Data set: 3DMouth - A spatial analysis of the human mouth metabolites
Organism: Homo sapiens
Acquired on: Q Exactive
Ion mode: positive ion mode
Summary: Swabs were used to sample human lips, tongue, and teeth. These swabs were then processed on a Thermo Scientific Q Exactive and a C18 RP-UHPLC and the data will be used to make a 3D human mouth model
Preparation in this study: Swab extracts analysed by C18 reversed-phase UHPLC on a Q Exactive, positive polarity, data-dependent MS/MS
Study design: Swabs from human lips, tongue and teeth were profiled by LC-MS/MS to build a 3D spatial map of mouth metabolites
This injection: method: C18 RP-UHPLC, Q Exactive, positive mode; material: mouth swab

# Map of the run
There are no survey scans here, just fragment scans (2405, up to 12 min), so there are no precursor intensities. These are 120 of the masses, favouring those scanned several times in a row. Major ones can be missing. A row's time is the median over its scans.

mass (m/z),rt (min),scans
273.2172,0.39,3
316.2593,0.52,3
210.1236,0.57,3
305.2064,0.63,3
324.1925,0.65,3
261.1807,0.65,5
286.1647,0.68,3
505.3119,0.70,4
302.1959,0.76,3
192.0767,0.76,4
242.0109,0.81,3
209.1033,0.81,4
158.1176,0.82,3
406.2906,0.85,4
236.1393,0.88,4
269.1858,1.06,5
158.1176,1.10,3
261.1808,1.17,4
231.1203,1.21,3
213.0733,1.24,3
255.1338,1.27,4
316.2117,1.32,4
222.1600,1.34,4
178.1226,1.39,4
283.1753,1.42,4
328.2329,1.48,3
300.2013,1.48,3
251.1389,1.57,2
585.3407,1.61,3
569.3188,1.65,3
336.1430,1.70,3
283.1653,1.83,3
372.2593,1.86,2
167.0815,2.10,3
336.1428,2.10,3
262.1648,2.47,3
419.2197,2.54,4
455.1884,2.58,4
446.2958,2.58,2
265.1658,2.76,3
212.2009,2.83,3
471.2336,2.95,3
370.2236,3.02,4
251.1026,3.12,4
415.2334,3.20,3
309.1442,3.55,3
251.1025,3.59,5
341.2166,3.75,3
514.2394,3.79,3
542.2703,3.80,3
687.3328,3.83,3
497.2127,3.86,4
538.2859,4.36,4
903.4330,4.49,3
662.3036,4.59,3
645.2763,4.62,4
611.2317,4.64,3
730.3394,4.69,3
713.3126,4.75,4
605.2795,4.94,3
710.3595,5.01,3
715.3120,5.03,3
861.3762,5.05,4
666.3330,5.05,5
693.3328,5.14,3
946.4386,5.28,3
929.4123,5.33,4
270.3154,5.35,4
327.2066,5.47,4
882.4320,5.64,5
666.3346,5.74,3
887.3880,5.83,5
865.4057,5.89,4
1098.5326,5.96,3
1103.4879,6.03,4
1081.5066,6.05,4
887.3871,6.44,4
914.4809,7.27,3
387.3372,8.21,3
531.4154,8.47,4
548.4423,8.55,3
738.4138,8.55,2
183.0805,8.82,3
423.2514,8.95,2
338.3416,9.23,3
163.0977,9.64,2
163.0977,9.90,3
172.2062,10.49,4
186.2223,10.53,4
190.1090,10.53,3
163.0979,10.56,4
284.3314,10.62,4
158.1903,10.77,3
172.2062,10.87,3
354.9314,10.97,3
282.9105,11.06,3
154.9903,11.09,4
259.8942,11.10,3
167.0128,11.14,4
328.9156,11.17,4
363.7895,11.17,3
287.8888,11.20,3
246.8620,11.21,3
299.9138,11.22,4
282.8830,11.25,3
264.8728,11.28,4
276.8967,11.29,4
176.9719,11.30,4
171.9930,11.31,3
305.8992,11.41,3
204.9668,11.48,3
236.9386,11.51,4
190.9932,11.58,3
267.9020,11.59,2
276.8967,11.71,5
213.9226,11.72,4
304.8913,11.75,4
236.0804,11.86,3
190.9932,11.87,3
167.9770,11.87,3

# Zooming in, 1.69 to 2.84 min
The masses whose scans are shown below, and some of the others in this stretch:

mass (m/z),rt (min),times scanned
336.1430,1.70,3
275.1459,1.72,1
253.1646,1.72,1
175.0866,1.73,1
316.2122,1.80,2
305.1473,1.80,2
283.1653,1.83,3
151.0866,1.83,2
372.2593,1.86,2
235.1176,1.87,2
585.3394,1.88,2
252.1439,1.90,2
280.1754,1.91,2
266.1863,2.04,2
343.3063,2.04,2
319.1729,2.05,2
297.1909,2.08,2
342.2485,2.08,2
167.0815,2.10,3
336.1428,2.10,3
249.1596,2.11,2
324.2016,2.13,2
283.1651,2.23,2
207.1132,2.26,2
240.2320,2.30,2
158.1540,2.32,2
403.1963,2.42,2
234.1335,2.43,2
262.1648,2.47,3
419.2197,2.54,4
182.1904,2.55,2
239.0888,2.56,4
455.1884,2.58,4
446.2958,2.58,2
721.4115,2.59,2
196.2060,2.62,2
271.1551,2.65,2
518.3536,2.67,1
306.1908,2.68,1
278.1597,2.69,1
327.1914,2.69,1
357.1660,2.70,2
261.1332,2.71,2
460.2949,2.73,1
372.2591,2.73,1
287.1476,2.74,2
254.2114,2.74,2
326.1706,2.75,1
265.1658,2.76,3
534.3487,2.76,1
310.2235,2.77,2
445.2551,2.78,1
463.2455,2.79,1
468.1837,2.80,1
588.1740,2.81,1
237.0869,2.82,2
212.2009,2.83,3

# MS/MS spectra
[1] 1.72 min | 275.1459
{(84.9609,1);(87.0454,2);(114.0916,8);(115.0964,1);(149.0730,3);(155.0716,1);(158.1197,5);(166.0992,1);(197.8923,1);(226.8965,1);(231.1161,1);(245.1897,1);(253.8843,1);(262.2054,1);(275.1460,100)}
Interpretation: Tentative composition C11H24NaO6+. This ion alone may not settle the call.

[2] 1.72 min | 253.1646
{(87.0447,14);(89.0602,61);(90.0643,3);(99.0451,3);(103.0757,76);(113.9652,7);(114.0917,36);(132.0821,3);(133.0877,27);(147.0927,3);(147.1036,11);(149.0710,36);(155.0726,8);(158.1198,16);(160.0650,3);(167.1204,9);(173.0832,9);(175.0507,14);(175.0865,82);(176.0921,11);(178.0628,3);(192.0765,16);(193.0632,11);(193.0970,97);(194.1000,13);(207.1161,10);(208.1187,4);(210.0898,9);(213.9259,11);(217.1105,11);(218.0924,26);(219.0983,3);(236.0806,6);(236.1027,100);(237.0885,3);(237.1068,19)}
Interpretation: The ion is C11H25O6+. Much of the strong signal is not assigned to this ion.

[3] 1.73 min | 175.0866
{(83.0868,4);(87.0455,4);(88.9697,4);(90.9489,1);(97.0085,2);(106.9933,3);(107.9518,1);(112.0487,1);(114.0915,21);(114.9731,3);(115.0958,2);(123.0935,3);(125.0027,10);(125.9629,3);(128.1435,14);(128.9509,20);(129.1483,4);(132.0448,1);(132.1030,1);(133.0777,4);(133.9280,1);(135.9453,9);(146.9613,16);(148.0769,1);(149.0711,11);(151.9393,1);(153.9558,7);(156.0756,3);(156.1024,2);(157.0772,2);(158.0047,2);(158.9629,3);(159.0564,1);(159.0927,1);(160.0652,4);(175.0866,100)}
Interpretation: Neutral losses: H2O to 157.0772. Small ions: 123.0935 C7H11N2+, 83.0868 C6H11+.

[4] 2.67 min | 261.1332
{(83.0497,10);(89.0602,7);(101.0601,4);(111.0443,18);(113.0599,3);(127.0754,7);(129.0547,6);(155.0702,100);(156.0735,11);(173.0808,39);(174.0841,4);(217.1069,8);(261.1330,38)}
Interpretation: Probably not a sample metabolite as such: magnesium adduct ion, MgC12H19N3O2+. Estimated probability 0.65.

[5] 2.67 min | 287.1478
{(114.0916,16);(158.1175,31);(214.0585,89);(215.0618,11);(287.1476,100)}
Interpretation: Tentative composition C13H20N4NaO2+. This ion alone may not settle the call. Estimated probability 0.71.
Peak formulas, by exact mass:
  114.0916 C6H12NO+
  158.1175 C8H16NO2+
  214.0585 C9H9N3NaO2+
  287.1476 precursor

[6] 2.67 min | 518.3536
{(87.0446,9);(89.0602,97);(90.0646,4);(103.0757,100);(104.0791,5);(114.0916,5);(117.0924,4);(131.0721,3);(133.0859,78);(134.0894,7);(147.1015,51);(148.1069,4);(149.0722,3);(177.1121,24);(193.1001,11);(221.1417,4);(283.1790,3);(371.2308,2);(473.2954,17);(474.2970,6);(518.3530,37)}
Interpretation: Neutral losses: C2H7N to 473.2954. Small ions: 89.0602 C4H9O2+, 87.0446 C4H7O2+.

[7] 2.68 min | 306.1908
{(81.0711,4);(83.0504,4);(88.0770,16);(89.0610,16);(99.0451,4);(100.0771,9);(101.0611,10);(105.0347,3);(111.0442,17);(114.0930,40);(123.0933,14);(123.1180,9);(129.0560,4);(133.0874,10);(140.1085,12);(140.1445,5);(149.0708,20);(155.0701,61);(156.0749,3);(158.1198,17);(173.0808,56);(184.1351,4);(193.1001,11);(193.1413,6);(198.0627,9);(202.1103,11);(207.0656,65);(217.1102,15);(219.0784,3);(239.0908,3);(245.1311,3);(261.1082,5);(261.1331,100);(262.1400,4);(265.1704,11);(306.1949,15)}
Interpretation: Neutral losses: C2H7N to 261.1331. Small ions: 158.1198 C8H16NO2+, 123.1180 C9H15+, 123.0933 C7H11N2+, 89.0610 C4H9O2+, 88.0770 C4H10NO+.

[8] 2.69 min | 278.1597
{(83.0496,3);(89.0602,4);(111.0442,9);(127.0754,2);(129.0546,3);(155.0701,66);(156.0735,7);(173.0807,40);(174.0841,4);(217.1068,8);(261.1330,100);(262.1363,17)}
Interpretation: Tentatively 1,4,7,10-tetraoxacyclohexadecane-11,16-dione, O=C1CCCCC(=O)OCCOCCOCCO1 (C12H20O6, [M+NH4]+). Estimated probability 0.61.
Peak formulas, by exact mass:
  89.0602 C4H9O2+
  111.0442 C6H7O2+
  217.1068 C10H17O5+
  261.1330 C12H21O6+
Ranked candidates for C12H20O6 [M+NH4]+:
  0.61 1,4,7,10-tetraoxacyclohexadecane-11,16-dione, O=C1CCCCC(=O)OCCOCCOCCO1
  0.39 something else

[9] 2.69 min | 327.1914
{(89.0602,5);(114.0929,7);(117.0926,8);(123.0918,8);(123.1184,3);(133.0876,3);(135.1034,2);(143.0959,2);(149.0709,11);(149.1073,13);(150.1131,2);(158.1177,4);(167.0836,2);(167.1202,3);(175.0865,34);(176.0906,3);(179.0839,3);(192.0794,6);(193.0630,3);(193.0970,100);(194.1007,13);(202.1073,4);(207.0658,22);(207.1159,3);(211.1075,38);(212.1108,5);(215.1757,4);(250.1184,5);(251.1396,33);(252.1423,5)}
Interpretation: Tentative formulas, best first: C16H27N2O5+ 0.30. Small ions: 89.0602 C4H9O2+.

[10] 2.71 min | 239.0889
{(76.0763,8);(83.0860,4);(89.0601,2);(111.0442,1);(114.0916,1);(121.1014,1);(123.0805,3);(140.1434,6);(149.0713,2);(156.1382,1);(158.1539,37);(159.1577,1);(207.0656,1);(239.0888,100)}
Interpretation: Small ions: 83.0860 C6H11+, 76.0763 C3H10NO+.

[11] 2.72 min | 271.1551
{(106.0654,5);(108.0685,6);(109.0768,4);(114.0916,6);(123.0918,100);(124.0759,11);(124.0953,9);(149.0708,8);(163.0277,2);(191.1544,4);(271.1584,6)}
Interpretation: Likely formula C15H18N4O ([M+H]+, ion C15H19N4O+). Estimated probability 0.73. Likely class: Benzene and substituted derivatives. This scan alone may not settle the call.
Peak formulas, by exact mass:
  106.0654 C7H8N+
  114.0916 C6H12NO+
  123.0918 C7H11N2+
  124.0759 C7H10NO+
  149.0708 C8H9N2O+
  271.1584 precursor
Ranked candidates for C15H18N4O [M+H]+:
  0.12 1,3-bis(3-amino-4-methylphenyl)urea, Cc1ccc(NC(=O)Nc2ccc(C)c(N)c2)cc1N
  0.10 1,3-bis(5-amino-2-methylphenyl)urea, Cc1ccc(N)cc1NC(=O)Nc1cc(N)ccc1C
  0.78 something else

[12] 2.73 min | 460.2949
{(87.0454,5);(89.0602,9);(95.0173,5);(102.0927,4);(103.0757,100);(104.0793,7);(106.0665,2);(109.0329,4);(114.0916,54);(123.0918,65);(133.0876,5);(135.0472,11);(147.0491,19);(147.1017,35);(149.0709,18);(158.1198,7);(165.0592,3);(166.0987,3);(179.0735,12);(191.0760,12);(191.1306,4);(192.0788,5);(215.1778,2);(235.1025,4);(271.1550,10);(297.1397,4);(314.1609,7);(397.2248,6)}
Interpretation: Small ions: 158.1198 C8H16NO2+, 89.0602 C4H9O2+.

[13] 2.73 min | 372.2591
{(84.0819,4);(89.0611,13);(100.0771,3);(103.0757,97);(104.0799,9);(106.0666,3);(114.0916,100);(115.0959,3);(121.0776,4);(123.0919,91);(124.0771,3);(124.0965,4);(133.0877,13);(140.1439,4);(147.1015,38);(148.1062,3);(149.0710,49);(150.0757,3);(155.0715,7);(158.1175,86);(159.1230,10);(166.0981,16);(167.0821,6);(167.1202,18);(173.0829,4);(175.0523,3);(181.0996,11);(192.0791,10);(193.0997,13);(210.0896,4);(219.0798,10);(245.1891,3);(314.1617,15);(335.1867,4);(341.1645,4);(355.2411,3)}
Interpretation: Tentative composition C16H38NO8+. Estimated probability 0.78.
Peak formulas, by exact mass:
  89.0611 C4H9O2+
  103.0757 C5H11O2+
  133.0877 C6H13O3+
  147.1015 C7H15O3+
  158.1175 C8H16NO2+

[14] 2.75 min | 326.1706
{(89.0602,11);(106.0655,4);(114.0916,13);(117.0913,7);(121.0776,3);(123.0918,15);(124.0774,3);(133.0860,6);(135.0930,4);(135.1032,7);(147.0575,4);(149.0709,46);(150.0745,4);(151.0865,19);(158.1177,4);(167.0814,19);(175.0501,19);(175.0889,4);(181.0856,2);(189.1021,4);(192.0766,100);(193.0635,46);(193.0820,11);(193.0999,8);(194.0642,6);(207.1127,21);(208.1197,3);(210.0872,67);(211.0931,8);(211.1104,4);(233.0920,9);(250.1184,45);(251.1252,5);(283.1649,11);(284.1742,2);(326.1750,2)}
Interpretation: Tentative composition C15H24N3O5+. Estimated probability 0.65.
Peak formulas, by exact mass:
  89.0602 C4H9O2+
  106.0655 C7H8N+
  114.0916 C6H12NO+
  117.0913 C6H13O2+
  123.0918 C7H11N2+
  133.0860 C6H13O3+
  135.0930 C8H11N2+
  135.1032 C6H15O3+
  149.0709 C8H9N2O+
  151.0865 C8H11N2O+
  158.1177 C8H16NO2+
  167.0814 C8H11N2O2+
  175.0501 C9H7N2O2+
  189.1021 C11H13N2O+
  192.0766 C9H10N3O2+
  193.0999 C10H13N2O2+
  207.1127 C11H15N2O2+
  210.0872 C9H12N3O3+
  233.0920 C12H13N2O3+
  250.1184 C12H16N3O3+
  283.1649 C14H23N2O4+
  326.1750 precursor

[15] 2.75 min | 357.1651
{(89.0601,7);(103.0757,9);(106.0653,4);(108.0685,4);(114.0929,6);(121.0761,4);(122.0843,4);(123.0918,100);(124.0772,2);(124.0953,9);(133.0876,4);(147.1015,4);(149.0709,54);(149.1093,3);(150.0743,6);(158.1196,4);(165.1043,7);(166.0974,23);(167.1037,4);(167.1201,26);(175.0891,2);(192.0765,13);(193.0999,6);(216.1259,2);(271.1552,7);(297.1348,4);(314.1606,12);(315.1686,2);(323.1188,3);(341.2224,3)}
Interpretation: Tentative composition C17H21N6O3+. Estimated probability 0.53.
Peak formulas, by exact mass:
  103.0757 C5H11O2+
  106.0653 C7H8N+
  114.0929 C6H12NO+
  121.0761 C7H9N2+
  123.0918 C7H11N2+
  149.0709 C8H9N2O+
  165.1043 C9H13N2O+
  166.0974 C8H12N3O+
  167.1201 C9H15N2O+
  192.0765 C9H10N3O2+
  297.1348 C16H17N4O2+
  314.1606 C16H20N5O2+

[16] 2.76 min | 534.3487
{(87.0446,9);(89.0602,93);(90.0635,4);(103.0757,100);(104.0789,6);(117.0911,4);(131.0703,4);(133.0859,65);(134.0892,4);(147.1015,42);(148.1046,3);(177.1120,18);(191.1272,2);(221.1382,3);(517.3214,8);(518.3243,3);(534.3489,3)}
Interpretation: [M+NH4]+ of C23H48O12, probably COCCOCCOCCOCCOCCOCCOCCOCCOCCOCCOCCO. Estimated probability 0.77. Likely class: Organooxygen compounds.
Peak formulas, by exact mass:
  87.0446 C4H7O2+
  89.0602 C4H9O2+
  103.0757 C5H11O2+ (piece *CCOCCOC)
  133.0859 C6H13O3+
  147.1015 C7H15O3+ (piece *CCOCCOCCOC)
  177.1120 C8H17O4+
  517.3214 C23H49O12+
  534.3489 precursor
Ranked candidates for C23H48O12 [M+NH4]+:
  0.77 COCCOCCOCCOCCOCCOCCOCCOCCOCCOCCOCCO
  0.23 something else

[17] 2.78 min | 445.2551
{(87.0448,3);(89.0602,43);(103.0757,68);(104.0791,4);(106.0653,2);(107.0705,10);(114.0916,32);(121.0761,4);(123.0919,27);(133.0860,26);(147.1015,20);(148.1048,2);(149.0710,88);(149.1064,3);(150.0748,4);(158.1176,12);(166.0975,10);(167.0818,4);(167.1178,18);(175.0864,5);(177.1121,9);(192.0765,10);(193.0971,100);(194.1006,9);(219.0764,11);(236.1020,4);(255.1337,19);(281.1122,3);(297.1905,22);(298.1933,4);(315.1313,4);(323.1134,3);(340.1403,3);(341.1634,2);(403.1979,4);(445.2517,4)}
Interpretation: Tentative formulas, best first: C21H37N2O8+ 0.13. Small ions: 107.0705 C4H11O3+, 89.0602 C4H9O2+.

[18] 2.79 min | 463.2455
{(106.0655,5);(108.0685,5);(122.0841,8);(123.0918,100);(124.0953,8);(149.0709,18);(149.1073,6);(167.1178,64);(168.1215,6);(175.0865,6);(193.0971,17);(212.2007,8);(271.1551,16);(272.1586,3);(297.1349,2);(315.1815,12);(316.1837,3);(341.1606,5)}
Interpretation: Likely formula C25H30N6O3 ([M+H]+, ion C25H31N6O3+). Estimated probability 0.87. Likely class: Benzene and substituted derivatives.
Peak formulas, by exact mass:
  106.0655 C7H8N+
  123.0918 C7H11N2+
  149.0709 C8H9N2O+
  149.1073 C9H13N2+
  167.1178 C9H15N2O+
  175.0865 C10H11N2O+
  193.0971 C10H13N2O2+
  315.1815 C17H23N4O2+
  341.1606 C18H21N4O3+

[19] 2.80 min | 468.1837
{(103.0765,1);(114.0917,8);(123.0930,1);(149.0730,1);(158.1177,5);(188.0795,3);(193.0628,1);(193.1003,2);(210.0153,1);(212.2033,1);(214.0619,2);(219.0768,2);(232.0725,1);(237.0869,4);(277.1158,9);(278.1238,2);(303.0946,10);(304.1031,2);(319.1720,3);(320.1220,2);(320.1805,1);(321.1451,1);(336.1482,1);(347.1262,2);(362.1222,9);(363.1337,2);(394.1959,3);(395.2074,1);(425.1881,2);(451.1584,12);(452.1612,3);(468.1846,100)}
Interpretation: Tentative formulas, best first: C21H30N3O7S+ 0.10. Neutral losses: NH3 to 451.1584. Small ions: 123.0930 C7H11N2+.

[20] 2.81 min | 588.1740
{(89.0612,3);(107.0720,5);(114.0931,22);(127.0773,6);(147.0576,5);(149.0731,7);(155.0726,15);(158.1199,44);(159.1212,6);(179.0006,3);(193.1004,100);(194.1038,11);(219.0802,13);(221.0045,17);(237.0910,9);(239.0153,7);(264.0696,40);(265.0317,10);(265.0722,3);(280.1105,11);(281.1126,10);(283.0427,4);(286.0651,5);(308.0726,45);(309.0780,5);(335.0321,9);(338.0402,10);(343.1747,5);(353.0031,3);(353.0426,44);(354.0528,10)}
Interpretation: Neutral losses: C12H20O10 to 264.0696. Small ions: 127.0773 C7H11O2+, 114.0931 C6H12NO+.

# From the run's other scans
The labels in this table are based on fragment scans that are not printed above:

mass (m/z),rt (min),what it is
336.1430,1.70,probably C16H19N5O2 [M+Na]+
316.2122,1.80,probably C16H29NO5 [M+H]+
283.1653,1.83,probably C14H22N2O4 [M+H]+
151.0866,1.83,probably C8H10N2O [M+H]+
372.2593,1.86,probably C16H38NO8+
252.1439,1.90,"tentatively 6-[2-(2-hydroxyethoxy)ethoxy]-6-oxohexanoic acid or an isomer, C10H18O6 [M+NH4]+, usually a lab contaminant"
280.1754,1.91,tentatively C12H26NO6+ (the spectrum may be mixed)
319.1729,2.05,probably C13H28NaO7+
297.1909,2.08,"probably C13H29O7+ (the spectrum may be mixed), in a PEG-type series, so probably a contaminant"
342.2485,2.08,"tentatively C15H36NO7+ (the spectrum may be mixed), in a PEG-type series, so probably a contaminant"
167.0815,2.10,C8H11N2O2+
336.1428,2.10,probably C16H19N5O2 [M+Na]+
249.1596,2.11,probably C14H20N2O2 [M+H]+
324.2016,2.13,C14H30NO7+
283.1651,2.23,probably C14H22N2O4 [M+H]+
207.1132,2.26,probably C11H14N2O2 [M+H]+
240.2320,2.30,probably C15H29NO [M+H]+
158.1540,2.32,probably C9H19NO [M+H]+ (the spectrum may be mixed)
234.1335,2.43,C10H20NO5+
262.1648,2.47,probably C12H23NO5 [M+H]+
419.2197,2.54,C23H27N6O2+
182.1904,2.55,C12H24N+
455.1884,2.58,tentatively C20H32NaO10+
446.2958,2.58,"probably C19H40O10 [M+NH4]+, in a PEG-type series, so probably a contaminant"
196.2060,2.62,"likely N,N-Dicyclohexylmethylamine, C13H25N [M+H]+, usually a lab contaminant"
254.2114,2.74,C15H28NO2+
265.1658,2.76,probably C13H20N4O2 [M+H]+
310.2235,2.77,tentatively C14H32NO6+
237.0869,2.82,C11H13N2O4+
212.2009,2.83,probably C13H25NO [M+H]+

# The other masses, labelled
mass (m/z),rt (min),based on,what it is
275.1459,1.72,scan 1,tentatively C11H24NaO6+
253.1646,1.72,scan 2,"probably C11H25O6+ (the spectrum may be mixed), in a PEG-type series, so probably a contaminant"
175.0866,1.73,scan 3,unknown
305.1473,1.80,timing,probably [M+Na]+ of the molecule that gives 283.1653 (C14H22N2O4)
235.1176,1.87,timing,"probably [M+H]+ of the molecule that gives 252.1439 (C10H18O6), usually a lab contaminant"
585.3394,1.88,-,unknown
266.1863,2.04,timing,probably [M+NH4]+ of the molecule that gives 249.1596 (C14H20N2O2)
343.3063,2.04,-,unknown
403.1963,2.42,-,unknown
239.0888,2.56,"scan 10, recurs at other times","unknown (perhaps background, or a peak's tail)"
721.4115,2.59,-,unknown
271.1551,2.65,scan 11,probably C15H18N4O [M+H]+
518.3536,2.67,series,"likely an ethoxylated polymer, one of a series with steps of C2H4O"
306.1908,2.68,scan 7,unknown
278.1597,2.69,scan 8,"tentatively 1,4,7,10-tetraoxacyclohexadecane-11,16-dione, C12H20O6 [M+NH4]+, usually a lab contaminant"
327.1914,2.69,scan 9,unknown
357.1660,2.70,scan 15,tentatively C17H21N6O3+
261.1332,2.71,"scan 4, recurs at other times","probably a magnesium adduct ion (perhaps background, or a peak's tail)"
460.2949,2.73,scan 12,unknown
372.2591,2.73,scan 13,tentatively C16H38NO8+
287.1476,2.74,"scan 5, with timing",probably [M+Na]+ of the molecule that gives 265.1658 (C13H20N4O2)
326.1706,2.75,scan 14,tentatively C15H24N3O5+
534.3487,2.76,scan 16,"likely COCCOCCOCCOCCOCCOCCOCCOCCOCCOCCOCCO, C23H48O12 [M+NH4]+, usually a lab contaminant"
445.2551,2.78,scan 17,unknown
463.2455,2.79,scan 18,probably C25H30N6O3 [M+H]+
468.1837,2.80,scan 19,unknown
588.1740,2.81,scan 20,unknown

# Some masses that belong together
- At 1.83 min, 2 masses probably come from one molecule, C14H22N2O4: 283.1653 [M+H]+ and 305.1473 [M+Na]+.
- At 1.90 min, 2 masses probably come from one molecule, tentatively 6-[2-(2-hydroxyethoxy)ethoxy]-6-oxohexanoic acid or an isomer (C10H18O6), usually a lab contaminant: 252.1439 [M+NH4]+ and 235.1176 [M+H]+.
- At 2.11 min, 2 masses probably come from one molecule, C14H20N2O2: 249.1596 [M+H]+ and 266.1863 [M+NH4]+.
- At 2.76 min, 2 masses probably come from one molecule, C13H20N4O2: 265.1658 [M+H]+ and 287.1476 [M+Na]+.